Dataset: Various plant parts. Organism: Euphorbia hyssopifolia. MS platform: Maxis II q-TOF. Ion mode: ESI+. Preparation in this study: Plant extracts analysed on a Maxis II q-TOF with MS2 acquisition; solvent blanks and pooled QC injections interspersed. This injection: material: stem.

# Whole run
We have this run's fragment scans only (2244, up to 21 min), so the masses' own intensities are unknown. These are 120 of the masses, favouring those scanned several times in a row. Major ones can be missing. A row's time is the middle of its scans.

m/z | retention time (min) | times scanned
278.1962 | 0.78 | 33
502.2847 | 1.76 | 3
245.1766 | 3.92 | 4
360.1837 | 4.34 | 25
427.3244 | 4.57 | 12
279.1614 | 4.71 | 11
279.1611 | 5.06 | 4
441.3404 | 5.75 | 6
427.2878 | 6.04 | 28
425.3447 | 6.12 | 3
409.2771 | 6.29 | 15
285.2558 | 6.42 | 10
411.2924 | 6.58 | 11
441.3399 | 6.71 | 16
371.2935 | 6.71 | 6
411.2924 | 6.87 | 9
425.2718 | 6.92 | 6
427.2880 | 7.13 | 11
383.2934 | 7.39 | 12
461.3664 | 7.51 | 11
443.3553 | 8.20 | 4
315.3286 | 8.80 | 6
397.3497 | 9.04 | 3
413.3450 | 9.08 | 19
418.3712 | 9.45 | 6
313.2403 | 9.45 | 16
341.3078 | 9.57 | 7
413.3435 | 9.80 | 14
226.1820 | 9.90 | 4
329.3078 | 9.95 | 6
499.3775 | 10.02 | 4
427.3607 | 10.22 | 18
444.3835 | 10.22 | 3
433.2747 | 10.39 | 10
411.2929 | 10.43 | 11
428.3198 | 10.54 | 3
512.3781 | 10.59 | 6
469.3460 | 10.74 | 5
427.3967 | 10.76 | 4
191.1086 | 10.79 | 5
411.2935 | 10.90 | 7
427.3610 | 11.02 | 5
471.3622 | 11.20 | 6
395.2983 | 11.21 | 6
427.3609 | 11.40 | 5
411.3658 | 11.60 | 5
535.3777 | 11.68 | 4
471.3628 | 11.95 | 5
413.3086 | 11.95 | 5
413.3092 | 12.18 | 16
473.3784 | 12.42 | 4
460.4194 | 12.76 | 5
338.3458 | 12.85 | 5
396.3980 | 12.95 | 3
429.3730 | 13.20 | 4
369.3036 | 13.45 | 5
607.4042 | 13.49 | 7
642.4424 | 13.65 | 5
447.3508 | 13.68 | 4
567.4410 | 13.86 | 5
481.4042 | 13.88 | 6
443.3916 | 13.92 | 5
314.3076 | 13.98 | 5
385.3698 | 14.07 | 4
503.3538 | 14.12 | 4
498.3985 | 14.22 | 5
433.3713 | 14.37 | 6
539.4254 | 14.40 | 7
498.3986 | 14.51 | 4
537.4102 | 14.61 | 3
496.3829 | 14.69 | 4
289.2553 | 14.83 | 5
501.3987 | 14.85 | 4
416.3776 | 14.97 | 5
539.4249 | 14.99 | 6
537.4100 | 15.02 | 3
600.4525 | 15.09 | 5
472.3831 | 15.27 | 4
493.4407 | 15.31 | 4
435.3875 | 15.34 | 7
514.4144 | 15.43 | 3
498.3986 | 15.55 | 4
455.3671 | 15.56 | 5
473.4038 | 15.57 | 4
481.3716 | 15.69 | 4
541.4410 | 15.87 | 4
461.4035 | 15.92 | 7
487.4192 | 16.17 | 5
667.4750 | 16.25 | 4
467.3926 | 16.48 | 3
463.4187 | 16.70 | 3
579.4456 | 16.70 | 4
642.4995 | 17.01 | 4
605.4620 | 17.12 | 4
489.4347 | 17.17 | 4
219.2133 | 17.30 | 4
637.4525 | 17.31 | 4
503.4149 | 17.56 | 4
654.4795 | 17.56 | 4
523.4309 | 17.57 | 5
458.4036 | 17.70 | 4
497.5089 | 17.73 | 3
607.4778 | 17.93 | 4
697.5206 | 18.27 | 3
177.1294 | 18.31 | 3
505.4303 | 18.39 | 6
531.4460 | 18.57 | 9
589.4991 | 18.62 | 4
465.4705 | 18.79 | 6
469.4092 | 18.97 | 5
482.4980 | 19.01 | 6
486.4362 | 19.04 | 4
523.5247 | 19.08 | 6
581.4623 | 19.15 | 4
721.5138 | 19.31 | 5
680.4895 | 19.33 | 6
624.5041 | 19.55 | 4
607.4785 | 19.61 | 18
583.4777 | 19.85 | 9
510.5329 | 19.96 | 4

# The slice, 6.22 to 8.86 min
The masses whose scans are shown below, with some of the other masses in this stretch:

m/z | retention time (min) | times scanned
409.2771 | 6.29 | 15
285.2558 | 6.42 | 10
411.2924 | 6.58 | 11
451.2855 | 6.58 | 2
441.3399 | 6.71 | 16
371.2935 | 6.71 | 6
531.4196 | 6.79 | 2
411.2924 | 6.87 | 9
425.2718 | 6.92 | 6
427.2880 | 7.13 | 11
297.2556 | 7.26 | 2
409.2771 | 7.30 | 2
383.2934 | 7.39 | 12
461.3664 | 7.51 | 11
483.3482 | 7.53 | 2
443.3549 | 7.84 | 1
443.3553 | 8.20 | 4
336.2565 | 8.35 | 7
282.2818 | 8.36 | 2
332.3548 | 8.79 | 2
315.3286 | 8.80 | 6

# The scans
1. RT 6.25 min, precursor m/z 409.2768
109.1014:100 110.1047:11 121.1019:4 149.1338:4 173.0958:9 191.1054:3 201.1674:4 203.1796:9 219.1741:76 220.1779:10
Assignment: Ion formula probably C27H37O3+.
Peak formulas, by exact mass:
219.1741: C15H23O+
203.1796: C15H23+
173.0958: C12H13O+
109.1014: C8H13+

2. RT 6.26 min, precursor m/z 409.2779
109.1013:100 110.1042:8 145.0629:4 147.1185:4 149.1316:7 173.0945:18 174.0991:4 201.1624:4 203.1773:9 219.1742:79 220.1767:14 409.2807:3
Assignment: Ion formula C27H37O3+; adduct and structure open. A better scan would help confirm this.
Peak formulas, by exact mass:
219.1742: C15H23O+
109.1013: C8H13+

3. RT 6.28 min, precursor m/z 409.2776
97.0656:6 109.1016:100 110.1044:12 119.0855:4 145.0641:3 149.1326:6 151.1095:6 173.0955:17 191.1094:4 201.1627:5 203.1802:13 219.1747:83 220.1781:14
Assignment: Ion formula probably C27H37O3+.
Peak formulas, by exact mass:
219.1747: C15H23O+
203.1802: C15H23+
173.0955: C12H13O+
119.0855: C9H11+
109.1016: C8H13+
97.0656: C6H9O+

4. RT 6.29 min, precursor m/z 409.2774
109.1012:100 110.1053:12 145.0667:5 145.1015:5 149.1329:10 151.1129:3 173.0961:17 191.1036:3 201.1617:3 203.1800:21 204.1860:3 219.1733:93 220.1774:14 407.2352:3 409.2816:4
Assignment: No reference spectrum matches. No formula scored well. Low-mass fragments fit 109.1012 C8H13+.

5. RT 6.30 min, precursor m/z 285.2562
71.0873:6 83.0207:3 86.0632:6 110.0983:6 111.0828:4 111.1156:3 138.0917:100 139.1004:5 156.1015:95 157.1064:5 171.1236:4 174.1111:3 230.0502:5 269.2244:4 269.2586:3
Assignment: Ion C16H33N2O2+, likely [M+NH4]+ of C16H29NO2; structure open. A better scan would help confirm this.
Peak formulas, by exact mass:
156.1015: C8H14NO2+
138.0917: C8H12NO+

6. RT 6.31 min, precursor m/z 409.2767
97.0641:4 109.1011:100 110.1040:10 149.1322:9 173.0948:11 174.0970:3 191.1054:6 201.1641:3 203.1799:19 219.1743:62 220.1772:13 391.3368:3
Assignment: Ion formula probably C27H37O3+.
Peak formulas, by exact mass:
219.1743: C15H23O+
203.1799: C15H23+
109.1011: C8H13+

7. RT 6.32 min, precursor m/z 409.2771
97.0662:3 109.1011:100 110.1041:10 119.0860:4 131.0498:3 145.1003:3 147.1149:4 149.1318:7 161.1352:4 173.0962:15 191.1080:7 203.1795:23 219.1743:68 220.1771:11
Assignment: Ion formula probably C27H37O3+.
Peak formulas, by exact mass:
219.1743: C15H23O+
203.1795: C15H23+
173.0962: C12H13O+
119.0860: C9H11+
109.1011: C8H13+

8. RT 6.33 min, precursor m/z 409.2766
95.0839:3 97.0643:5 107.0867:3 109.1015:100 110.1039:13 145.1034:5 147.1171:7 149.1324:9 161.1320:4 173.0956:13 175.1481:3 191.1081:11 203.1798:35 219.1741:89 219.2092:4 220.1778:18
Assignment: Ion formula probably C27H37O3+.
Peak formulas, by exact mass:
219.1741: C15H23O+
203.1798: C15H23+
173.0956: C12H13O+
109.1015: C8H13+
97.0643: C6H9O+

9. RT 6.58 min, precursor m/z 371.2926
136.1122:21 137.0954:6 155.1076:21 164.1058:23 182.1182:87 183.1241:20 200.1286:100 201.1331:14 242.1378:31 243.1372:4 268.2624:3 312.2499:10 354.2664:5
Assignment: Ion C20H39N2O4+, likely [M+NH4]+ of C20H35NO4; structure open. A better scan would help confirm this.
Peak formulas, by exact mass:
200.1286: C10H18NO3+
182.1182: C10H16NO2+
155.1076: C9H15O2+
137.0954: C9H13O+
136.1122: C9H14N+

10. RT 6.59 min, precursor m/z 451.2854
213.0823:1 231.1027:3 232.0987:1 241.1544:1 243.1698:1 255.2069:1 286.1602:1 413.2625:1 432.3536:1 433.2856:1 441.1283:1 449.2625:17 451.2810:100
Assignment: Ion formula probably C27H40NaO4+. This ion alone may not settle the call.

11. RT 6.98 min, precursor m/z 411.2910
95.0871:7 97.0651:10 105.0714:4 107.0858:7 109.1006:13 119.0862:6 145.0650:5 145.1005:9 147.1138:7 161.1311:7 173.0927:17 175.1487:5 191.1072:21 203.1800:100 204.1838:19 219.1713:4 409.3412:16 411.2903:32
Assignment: Ion formula probably C27H39O3+.
Peak formulas, by exact mass:
411.2903: C27H39O3+ precursor
203.1800: C15H23+
191.1072: C12H15O2+
175.1487: C13H19+
145.1005: C11H13+
145.0650: C10H9O+
119.0862: C9H11+
109.1006: C8H13+
107.0858: C8H11+
97.0651: C6H9O+

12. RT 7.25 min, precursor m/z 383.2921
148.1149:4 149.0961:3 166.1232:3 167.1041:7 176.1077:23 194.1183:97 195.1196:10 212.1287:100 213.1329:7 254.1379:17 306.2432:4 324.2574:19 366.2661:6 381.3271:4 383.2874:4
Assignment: Ion C21H39N2O4+, likely [M+NH4]+ of C21H35NO4; structure open.
Peak formulas, by exact mass:
383.2874: C21H39N2O4+ precursor
366.2661: C21H36NO4+
306.2432: C19H32NO2+
254.1379: C13H20NO4+
212.1287: C11H18NO3+
194.1183: C11H16NO2+
176.1077: C11H14NO+

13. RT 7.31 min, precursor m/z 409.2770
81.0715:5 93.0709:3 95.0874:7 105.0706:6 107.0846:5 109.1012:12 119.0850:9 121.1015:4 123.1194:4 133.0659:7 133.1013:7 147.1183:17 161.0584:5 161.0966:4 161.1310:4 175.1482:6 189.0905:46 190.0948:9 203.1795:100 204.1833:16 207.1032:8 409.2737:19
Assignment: Ion formula C27H37O3+; adduct and structure open.
Peak formulas, by exact mass:
409.2737: C27H37O3+ precursor
203.1795: C15H23+
189.0905: C12H13O2+
175.1482: C13H19+
133.1013: C10H13+
133.0659: C9H9O+
119.0850: C9H11+
109.1012: C8H13+
105.0706: C8H9+

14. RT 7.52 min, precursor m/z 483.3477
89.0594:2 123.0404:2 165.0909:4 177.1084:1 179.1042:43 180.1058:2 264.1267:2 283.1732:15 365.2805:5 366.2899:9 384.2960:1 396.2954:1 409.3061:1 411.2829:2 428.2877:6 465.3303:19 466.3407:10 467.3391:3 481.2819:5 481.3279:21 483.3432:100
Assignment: Ion C29H48NaO4+, likely [M+Na]+ of C29H48O4; structure open. This ion alone may not settle the call.
Peak formulas, by exact mass:
483.3432: C29H48NaO4+ precursor
466.3407: C29H47NaO3+•
366.2899: C24H39NaO+•
365.2805: C24H38NaO+
179.1042: C9H16NaO2+
165.0909: C10H13O2+

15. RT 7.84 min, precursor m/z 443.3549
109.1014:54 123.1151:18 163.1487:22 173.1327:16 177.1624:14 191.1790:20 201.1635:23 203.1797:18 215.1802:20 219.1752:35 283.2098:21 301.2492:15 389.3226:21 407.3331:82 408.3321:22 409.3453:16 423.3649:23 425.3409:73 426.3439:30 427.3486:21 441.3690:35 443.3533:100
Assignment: Ion formula C29H47O3+; adduct and structure open.
Peak formulas, by exact mass:
443.3533: C29H47O3+ precursor
425.3409: C29H45O2+
407.3331: C29H43O+
389.3226: C29H41+
219.1752: C15H23O+
215.1802: C16H23+
203.1797: C15H23+
201.1635: C15H21+
191.1790: C14H23+
173.1327: C13H17+
163.1487: C12H19+
109.1014: C8H13+

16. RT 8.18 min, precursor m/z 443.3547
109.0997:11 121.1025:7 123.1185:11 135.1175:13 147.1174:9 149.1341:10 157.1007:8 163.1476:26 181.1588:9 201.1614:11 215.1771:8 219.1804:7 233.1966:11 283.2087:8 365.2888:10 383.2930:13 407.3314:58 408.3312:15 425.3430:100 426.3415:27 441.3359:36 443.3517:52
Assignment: Ion C29H47O3+, likely [M+H]+ of C29H46O3; structure open.
Peak formulas, by exact mass:
443.3517: C29H47O3+ precursor
425.3430: C29H45O2+
407.3314: C29H43O+
181.1588: C12H21O+
163.1476: C12H19+
157.1007: C12H13+
135.1175: C10H15+

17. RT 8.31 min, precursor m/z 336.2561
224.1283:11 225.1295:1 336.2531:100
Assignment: Ion formula C20H34NO3+; adduct and structure open.
Peak formulas, by exact mass:
336.2531: C20H34NO3+ precursor
224.1283: C12H18NO3+

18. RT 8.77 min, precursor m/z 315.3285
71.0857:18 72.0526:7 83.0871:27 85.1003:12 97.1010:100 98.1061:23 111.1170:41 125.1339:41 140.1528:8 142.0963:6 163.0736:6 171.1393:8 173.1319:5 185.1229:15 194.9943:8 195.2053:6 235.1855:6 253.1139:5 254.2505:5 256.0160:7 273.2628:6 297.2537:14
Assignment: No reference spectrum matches. No formula scored well. Low-mass fragments fit 111.1170 C8H15+, 97.1010 C7H13+, 71.0857 C5H11+.

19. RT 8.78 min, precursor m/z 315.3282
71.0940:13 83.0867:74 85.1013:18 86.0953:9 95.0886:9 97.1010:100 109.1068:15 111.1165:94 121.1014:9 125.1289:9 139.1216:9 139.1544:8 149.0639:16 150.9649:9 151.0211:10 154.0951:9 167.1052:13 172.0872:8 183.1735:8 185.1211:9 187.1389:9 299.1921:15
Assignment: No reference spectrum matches. No formula scored well. Low-mass fragments fit 111.1165 C8H15+, 97.1010 C7H13+, 85.1013 C6H13+.

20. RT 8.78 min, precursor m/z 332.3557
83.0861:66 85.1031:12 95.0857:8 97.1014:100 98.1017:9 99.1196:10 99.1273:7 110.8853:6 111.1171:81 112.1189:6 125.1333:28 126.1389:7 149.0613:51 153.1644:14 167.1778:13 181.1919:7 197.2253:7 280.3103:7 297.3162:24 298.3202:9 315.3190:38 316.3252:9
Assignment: Ion formula probably C20H46NO2+.
Peak formulas, by exact mass:
297.3162: C20H41O+
153.1644: C11H21+
125.1333: C9H17+
111.1171: C8H15+
97.1014: C7H13+
95.0857: C7H11+
83.0861: C6H11+

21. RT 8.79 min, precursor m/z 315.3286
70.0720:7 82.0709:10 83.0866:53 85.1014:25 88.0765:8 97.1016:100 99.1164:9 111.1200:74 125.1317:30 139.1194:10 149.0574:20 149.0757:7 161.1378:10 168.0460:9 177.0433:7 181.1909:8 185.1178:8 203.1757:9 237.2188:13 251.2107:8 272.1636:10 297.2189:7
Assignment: Ion formula probably C20H43O2+.

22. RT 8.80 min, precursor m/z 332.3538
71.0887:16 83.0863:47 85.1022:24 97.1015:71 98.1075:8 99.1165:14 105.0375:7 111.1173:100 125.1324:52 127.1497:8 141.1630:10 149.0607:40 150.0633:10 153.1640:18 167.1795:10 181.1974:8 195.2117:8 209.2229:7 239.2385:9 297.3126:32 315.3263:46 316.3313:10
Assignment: Ion formula probably C20H46NO2+.
Peak formulas, by exact mass:
315.3263: C20H43O2+
167.1795: C12H23+
153.1640: C11H21+
141.1630: C10H21+
125.1324: C9H17+
111.1173: C8H15+
99.1165: C7H15+
97.1015: C7H13+
85.1022: C6H13+
83.0863: C6H11+

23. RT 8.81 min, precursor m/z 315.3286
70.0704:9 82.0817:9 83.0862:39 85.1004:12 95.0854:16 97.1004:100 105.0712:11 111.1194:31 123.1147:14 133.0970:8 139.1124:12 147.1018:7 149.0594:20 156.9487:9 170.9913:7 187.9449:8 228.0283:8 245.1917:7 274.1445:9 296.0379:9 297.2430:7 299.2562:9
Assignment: Ion formula probably C20H43O2+.
Ranked candidates for C20H42O2 [M+H]+:
2,9-dibutyl-2,9-dimethyldecane-1,10-diol, CCCCC(C)(CO)CCCCCCC(C)(CO)CCCC (0.09)
icosane-1,2-diol, CCCCCCCCCCCCCCCCCCC(O)CO (0.06)
5,8-dibutyldodecane-5,8-diol, CCCCC(O)(CCCC)CCC(O)(CCCC)CCCC (0.04)
icosane-1,16-diol, CCCCC(O)CCCCCCCCCCCCCCCO (0.04)
1,20-Eicosanediol, OCCCCCCCCCCCCCCCCCCCCO (0.03)
something else (0.74)
Peak formulas, by exact mass:
97.1004: C7H13+
95.0854: C7H11+
85.1004: C6H13+
83.0862: C6H11+

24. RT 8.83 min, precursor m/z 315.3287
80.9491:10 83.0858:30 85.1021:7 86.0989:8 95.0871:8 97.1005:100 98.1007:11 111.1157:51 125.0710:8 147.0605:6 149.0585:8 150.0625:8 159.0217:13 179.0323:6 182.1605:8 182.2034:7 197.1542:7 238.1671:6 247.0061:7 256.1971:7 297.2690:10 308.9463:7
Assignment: Ion formula probably C20H43O2+.
Ranked candidates for C20H42O2 [M+H]+:
icosane-1,2-diol, CCCCCCCCCCCCCCCCCCC(O)CO (0.05)
1,20-Eicosanediol, OCCCCCCCCCCCCCCCCCCCCO (0.04)
CCCCCCCCCCOCCCC(O)CCCCCC (in silico) (0.04)
icosane-1,4-diol, CCCCCCCCCCCCCCCCC(O)CCCO (0.03)
something else (0.84)
Peak formulas, by exact mass:
97.1005: C7H13+
85.1021: C6H13+
83.0858: C6H11+

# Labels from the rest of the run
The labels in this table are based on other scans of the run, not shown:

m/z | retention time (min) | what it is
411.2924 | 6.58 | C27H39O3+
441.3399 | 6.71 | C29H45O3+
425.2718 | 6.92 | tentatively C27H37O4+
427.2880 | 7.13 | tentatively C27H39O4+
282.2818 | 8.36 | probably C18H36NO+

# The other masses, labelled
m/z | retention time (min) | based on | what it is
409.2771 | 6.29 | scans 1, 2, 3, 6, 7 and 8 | tentatively C27H37O3+
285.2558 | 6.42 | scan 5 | probably C16H29NO2 [M+NH4]+
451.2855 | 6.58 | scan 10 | tentatively C27H40NaO4+
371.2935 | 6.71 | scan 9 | probably C20H35NO4 [M+NH4]+
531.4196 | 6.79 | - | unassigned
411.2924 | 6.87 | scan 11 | tentatively C27H39O3+
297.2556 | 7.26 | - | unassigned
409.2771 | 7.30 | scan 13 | C27H37O3+
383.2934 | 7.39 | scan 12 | probably C21H35NO4 [M+NH4]+
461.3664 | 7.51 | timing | probably [M+H]+ of the molecule that gives 483.3482 (C29H48O4)
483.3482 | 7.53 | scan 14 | probably C29H48O4 [M+Na]+
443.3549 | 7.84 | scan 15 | C29H47O3+
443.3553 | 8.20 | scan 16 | probably C29H46O3 [M+H]+
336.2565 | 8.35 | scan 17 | C20H34NO3+
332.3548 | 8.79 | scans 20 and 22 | tentatively C20H46NO2+
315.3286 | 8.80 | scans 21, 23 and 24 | tentatively C20H43O2+

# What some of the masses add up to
- At 7.53 min, 2 masses probably come from one molecule, C29H48O4: 483.3482 [M+Na]+ and 461.3664 [M+H]+.